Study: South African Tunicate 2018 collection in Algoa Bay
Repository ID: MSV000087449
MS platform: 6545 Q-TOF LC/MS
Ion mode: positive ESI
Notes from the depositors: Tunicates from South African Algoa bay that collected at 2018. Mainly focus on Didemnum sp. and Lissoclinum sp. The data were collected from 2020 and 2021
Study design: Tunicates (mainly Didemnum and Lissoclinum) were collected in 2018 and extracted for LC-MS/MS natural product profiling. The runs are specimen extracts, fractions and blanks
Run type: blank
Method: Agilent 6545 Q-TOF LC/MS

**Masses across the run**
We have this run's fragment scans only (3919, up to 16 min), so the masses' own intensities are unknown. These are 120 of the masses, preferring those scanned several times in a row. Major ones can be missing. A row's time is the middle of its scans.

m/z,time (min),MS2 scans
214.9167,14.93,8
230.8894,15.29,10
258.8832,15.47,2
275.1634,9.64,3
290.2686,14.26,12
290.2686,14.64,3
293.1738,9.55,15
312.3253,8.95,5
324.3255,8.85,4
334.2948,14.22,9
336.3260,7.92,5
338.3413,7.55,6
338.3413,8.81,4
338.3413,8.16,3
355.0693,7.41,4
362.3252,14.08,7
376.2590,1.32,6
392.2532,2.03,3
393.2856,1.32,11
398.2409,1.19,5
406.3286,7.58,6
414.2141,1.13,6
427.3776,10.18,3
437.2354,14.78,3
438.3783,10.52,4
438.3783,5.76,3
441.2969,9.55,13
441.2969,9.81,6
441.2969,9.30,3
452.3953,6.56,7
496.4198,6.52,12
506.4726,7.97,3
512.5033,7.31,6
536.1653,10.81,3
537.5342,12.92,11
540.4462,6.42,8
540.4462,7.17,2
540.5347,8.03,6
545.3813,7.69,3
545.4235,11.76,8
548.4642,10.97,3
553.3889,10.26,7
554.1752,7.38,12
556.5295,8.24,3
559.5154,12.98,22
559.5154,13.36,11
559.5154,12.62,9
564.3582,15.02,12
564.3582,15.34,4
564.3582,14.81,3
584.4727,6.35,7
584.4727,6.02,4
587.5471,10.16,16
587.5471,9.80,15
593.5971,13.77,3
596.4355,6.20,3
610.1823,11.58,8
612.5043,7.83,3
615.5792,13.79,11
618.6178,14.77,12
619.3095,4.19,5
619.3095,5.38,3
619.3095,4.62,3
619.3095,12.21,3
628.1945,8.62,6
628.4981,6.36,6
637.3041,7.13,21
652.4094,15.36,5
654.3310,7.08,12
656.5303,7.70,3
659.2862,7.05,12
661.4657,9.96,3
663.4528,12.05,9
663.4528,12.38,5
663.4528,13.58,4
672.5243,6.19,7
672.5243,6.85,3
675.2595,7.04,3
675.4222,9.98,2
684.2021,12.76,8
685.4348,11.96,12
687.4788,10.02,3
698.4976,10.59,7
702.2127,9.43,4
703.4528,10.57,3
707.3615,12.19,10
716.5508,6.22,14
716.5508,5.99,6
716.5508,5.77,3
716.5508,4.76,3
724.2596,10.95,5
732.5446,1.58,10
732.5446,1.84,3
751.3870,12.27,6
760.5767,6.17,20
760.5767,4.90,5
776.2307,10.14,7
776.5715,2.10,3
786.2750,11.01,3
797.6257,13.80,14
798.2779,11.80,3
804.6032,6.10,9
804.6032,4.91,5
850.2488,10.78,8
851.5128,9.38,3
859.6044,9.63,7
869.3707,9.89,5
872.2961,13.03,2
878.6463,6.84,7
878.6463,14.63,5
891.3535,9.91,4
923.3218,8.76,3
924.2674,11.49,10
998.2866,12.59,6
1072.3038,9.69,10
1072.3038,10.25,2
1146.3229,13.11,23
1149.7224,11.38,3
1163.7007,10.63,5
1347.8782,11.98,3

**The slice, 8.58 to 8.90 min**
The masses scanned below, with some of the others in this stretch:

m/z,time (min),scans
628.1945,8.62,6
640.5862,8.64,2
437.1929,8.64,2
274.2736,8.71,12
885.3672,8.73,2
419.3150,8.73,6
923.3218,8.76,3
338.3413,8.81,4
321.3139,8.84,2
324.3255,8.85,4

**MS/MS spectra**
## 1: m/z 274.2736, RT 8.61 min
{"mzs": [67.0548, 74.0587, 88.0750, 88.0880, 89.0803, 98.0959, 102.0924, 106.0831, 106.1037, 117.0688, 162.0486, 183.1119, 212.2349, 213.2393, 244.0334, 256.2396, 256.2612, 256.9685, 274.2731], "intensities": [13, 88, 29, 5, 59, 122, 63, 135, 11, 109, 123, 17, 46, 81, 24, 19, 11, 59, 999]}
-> Best ion formula, uncertain: C16H36NO2+.

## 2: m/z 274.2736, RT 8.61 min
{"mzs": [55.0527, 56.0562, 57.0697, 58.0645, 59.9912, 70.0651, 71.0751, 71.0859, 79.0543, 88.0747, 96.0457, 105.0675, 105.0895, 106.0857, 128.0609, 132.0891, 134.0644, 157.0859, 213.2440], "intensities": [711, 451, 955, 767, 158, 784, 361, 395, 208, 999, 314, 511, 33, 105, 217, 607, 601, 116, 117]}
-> [M+H]+ of C16H35NO2; a weak lead is Lauryldiethanolamine, CCCCCCCCCCCCN(CCO)CCO or something close to it.
Candidates, with the chance of each: Lauryldiethanolamine, CCCCCCCCCCCCN(CCO)CCO as [M+H]+, p=44%; Palmitic acid, CCCCCCCCCCCCCCCC(=O)O as [M+NH4]+, p=8%; something else, p=48%
Peak formulas, by exact mass: 57.0697 = C4H9+; 58.0645 = C3H8N+; 70.0651 = C4H8N+; 71.0859 = C5H11+; 79.0543 = C6H7+; 88.0747 = C4H10NO+ (loss of C12H26O); 106.0857 = C4H12NO2+ (loss of C12H24)

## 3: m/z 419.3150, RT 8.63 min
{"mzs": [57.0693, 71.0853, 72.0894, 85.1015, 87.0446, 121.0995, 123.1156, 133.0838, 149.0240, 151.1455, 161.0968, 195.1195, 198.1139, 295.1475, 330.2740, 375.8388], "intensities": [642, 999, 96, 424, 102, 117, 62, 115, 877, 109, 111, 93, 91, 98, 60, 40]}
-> Tentative formulas, best first: C26H43O4+, score 0.80. If C26H43O4+: assigned product ions: 161.0968 C11H13O+, 149.0240 C8H5O3+, 87.0446 C4H7O2+, 85.1015 C6H13+, 71.0853 C5H11+, 57.0693 C4H9+. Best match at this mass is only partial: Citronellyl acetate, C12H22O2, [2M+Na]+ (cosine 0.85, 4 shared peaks).

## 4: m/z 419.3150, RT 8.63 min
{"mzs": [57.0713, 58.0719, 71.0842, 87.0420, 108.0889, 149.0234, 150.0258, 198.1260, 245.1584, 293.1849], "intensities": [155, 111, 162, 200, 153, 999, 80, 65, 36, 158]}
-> Ion C26H43O4+, likely [M+H]+ of C26H42O4; structure open. Class: Benzene and substituted derivatives.
Candidates for C26H42O4 [M+H]+, with the chance of each: Maxacalcitol, C=C1C(=CC=C2CCCC3(C)C2CCC3C(C)OCCC(C)(C)O)CC(O)CC1O, p=26%; Diisononyl phthalate, CC(C)CCCCCCOC(=O)c1ccccc1C(=O)OCCCCCCC(C)C, p=4%; Octyl decyl phthalate, CCCCCCCCCCOC(=O)c1ccccc1C(=O)OCCCCCCCC, p=3%; something else, p=67%
Peak formulas, by exact mass: 149.0234 = C8H5O3+

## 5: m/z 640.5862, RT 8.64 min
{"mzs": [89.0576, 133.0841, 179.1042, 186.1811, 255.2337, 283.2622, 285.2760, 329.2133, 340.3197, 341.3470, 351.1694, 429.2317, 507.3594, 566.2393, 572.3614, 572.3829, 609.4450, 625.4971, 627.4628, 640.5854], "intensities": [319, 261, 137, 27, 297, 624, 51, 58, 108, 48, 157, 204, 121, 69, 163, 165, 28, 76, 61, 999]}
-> Best ion formula, uncertain: C39H78NO5+.

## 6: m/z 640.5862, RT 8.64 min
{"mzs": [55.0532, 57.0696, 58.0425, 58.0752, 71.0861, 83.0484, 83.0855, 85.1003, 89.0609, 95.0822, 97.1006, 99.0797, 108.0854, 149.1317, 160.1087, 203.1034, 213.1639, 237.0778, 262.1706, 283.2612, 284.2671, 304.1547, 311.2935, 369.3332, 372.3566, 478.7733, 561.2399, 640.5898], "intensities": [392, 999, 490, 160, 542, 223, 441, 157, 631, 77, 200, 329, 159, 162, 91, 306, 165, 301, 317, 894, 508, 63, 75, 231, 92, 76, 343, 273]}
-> Best ion formula, uncertain: C39H78NO5+.

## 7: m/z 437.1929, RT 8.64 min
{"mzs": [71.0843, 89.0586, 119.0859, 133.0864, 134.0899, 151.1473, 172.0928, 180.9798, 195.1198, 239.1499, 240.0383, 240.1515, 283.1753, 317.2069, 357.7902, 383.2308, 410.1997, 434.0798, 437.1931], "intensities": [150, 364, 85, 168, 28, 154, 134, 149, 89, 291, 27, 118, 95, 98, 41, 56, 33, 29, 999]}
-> Best ion formula, uncertain: C24H30NaO6+. A better scan would help confirm this.

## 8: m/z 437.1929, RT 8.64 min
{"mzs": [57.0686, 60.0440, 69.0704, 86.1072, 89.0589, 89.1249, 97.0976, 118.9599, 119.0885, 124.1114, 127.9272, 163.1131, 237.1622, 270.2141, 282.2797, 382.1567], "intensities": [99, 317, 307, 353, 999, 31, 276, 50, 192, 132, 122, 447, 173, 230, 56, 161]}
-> Best ion formula, uncertain: C24H30NaO6+. A better scan would help confirm this.

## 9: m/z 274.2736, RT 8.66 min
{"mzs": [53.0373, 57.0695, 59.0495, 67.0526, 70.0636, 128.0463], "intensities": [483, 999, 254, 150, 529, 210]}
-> Ion formula C16H36NO2+; adduct and structure open.

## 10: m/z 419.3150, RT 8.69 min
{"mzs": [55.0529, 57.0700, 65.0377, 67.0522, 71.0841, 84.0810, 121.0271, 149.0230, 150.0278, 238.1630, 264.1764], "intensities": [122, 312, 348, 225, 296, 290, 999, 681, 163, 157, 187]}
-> Low-mass fragments fit 84.0810 C5H10N+, 65.0377 C5H5+, 57.0700 C4H9+. Commonly read as 84.0810 (lysine or pipecolate immonium), though other structures fit. No formula scored well. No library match.

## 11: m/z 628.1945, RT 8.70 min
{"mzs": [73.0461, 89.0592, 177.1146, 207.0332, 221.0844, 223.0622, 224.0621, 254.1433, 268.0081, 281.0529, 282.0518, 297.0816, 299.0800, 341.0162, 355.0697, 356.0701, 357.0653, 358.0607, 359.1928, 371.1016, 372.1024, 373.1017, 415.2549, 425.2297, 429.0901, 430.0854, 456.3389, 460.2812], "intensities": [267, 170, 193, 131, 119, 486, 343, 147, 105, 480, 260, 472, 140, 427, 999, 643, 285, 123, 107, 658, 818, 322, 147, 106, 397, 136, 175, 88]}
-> Low-mass fragments fit 89.0592 C4H9O2+. Commonly read as 89.0592 (polyethylene glycol unit), though other structures fit. No formula scored well. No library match.

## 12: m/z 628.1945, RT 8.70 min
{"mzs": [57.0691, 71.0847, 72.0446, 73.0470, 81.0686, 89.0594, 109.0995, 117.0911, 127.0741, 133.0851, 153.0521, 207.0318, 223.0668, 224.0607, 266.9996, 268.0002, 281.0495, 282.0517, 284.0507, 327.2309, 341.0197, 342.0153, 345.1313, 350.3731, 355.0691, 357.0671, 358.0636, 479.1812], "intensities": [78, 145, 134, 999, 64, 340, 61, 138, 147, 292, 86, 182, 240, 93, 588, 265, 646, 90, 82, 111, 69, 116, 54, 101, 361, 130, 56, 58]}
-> Low-mass fragments fit 117.0911 C6H13O2+, 89.0594 C4H9O2+, 72.0446 C3H6NO+, 71.0847 C5H11+, 57.0691 C4H9+. Commonly read as 89.0594 (polyethylene glycol unit), though other structures fit. No formula scored well. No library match.

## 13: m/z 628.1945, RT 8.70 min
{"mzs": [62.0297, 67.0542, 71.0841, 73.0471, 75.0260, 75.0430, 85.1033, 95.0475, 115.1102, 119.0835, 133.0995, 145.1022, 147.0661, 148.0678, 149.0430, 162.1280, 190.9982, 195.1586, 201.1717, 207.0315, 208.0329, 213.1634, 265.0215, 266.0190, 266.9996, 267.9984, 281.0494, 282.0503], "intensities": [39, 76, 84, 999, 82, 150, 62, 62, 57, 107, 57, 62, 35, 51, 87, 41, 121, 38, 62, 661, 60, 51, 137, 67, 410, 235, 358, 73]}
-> Likely siloxane background ion.

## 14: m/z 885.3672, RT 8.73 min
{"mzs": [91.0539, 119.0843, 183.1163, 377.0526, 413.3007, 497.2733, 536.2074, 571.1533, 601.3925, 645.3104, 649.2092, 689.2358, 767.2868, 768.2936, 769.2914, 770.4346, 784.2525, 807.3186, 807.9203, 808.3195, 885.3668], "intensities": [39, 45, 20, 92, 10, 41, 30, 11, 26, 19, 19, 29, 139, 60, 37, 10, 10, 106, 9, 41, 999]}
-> [M+H]+ of C53H58O8P2; best candidate, uncertain: CC(C)(c1ccccc1)c1ccc(OP2(=O)OCC3(CO2)COP(=O)(Oc2ccc(C(C)(C)c4ccccc4)cc2C(C)(C)c2ccccc2)OC3)c(C(C)(C)c2ccccc2)c1. A better scan would help confirm this.
Candidates for C53H58O8P2 [M+H]+, with the chance of each: CC(C)(c1ccccc1)c1ccc(OP2(=O)OCC3(CO2)COP(=O)(Oc2ccc(C(C)(C)c4ccccc4)cc2C(C)(C)c2ccccc2)OC3)c(C(C)(C)c2ccccc2)c1, p=64%; something else, p=36%
Peak formulas, by exact mass: 91.0539 = C7H7+; 183.1163 = C14H15+; 536.2074 = C27H38O7P2+•; 649.2092 = C35H39O8P2+; 807.3186 = C47H53O8P2+ (loss of C6H6); 885.3668 = C53H59O8P2+ (precursor)

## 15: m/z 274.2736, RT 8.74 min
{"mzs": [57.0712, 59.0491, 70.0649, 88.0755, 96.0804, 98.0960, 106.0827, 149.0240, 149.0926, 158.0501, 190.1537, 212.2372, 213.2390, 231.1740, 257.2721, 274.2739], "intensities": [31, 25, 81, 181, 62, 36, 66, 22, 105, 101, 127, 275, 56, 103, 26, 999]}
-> Best ion formula, uncertain: C16H36NO2+.
Peak formulas, by exact mass: 59.0491 = C3H7O+; 70.0649 = C4H8N+; 88.0755 = C4H10NO+ (loss of C12H26O); 96.0804 = C6H10N+; 98.0960 = C6H12N+; 212.2372 = C14H30N+ (loss of C2H6O2); 274.2739 = C16H36NO2+ (precursor)

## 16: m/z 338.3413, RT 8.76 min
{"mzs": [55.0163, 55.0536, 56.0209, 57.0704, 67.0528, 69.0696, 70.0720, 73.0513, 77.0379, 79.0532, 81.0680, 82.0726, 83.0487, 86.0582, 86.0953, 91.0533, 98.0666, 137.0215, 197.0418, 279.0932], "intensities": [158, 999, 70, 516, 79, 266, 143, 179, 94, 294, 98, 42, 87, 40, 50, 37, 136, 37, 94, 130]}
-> Ion formula C22H44NO+; adduct and structure open. A better scan would help confirm this.
Peak formulas, by exact mass: 55.0536 = C4H7+; 57.0704 = C4H9+; 69.0696 = C5H9+; 77.0379 = C6H5+; 83.0487 = C5H7O+

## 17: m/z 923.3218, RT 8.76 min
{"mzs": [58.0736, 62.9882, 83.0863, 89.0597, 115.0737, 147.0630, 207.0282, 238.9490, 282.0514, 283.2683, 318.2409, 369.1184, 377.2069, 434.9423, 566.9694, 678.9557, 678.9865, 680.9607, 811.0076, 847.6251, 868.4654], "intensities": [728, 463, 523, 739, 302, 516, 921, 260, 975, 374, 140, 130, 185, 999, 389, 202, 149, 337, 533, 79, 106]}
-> Appears at about the same time as scan 14, and together they fit one molecule, C53H58O8P2, as [M+H]+ there and [M+K]+ here. Without that clue: Low-mass fragments fit 89.0597 C4H9O2+, 83.0863 C6H11+. Commonly read as 89.0597 (polyethylene glycol unit), though other structures fit. No formula scored well. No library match.

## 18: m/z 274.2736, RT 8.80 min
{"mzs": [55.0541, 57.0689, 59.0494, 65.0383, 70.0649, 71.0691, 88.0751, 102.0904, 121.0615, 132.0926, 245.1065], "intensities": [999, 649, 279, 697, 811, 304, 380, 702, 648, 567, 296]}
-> Ion C16H36NO2+, likely [M+H]+ of C16H35NO2; structure open.
Candidates, with the chance of each: Lauryldiethanolamine, CCCCCCCCCCCCN(CCO)CCO as [M+H]+, p=44%; Palmitic acid, CCCCCCCCCCCCCCCC(=O)O as [M+NH4]+, p=12%; something else, p=44%
Peak formulas, by exact mass: 55.0541 = C4H7+; 57.0689 = C4H9+; 59.0494 = C3H7O+; 65.0383 = C5H5+; 70.0649 = C4H8N+; 88.0751 = C4H10NO+ (loss of C12H26O); 102.0904 = C5H12NO+ (loss of C11H24O)

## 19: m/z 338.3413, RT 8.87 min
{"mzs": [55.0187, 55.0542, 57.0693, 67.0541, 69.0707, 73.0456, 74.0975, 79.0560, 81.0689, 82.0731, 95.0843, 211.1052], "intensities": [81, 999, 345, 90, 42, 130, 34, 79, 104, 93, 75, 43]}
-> Ion formula C22H44NO+; adduct and structure open. Class: Fatty Acyls.
Peak formulas, by exact mass: 55.0187 = C3H3O+; 55.0542 = C4H7+; 57.0693 = C4H9+; 67.0541 = C5H7+; 69.0707 = C5H9+; 81.0689 = C6H9+

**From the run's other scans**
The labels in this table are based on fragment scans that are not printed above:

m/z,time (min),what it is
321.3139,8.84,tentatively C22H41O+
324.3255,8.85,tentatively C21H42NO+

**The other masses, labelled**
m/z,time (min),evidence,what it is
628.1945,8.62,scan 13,probably a siloxane background ion
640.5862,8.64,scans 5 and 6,tentatively C39H78NO5+
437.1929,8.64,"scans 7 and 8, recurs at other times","tentatively C24H30NaO6+ (perhaps background, or a peak's tail)"
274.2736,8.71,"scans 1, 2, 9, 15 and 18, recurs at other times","tentatively Lauryldiethanolamine or an isomer, C16H35NO2 [M+H]+, usually a lab contaminant (perhaps background, or a peak's tail)"
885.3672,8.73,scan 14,"tentatively CC(C)(c1ccccc1)c1ccc(OP2(=O)OCC3(CO2)COP(=O)(Oc2ccc(C(C)(C)c4ccccc4)cc2C(C)(C)c2ccccc2)OC3)c(C(C)(C)c2ccccc2)c1, C53H58O8P2 [M+H]+, usually a lab contaminant"
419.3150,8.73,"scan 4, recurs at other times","probably C26H42O4 [M+H]+ (perhaps background, or a peak's tail)"
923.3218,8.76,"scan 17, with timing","probably [M+K]+ of the molecule that gives 885.3672 (C53H58O8P2), usually a lab contaminant"
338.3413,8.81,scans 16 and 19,probably C22H44NO+

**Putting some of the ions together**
- At 8.73 min, 2 masses probably come from one molecule, tentatively CC(C)(c1ccccc1)c1ccc(OP2(=O)OCC3(CO2)COP(=O)(Oc2ccc(C(C)(C)c4ccccc4)cc2C(C)(C)c2ccccc2)OC3)c(C(C)(C)c2ccccc2)c1 (C53H58O8P2), usually a lab contaminant: 885.3672 [M+H]+ and 923.3218 [M+K]+.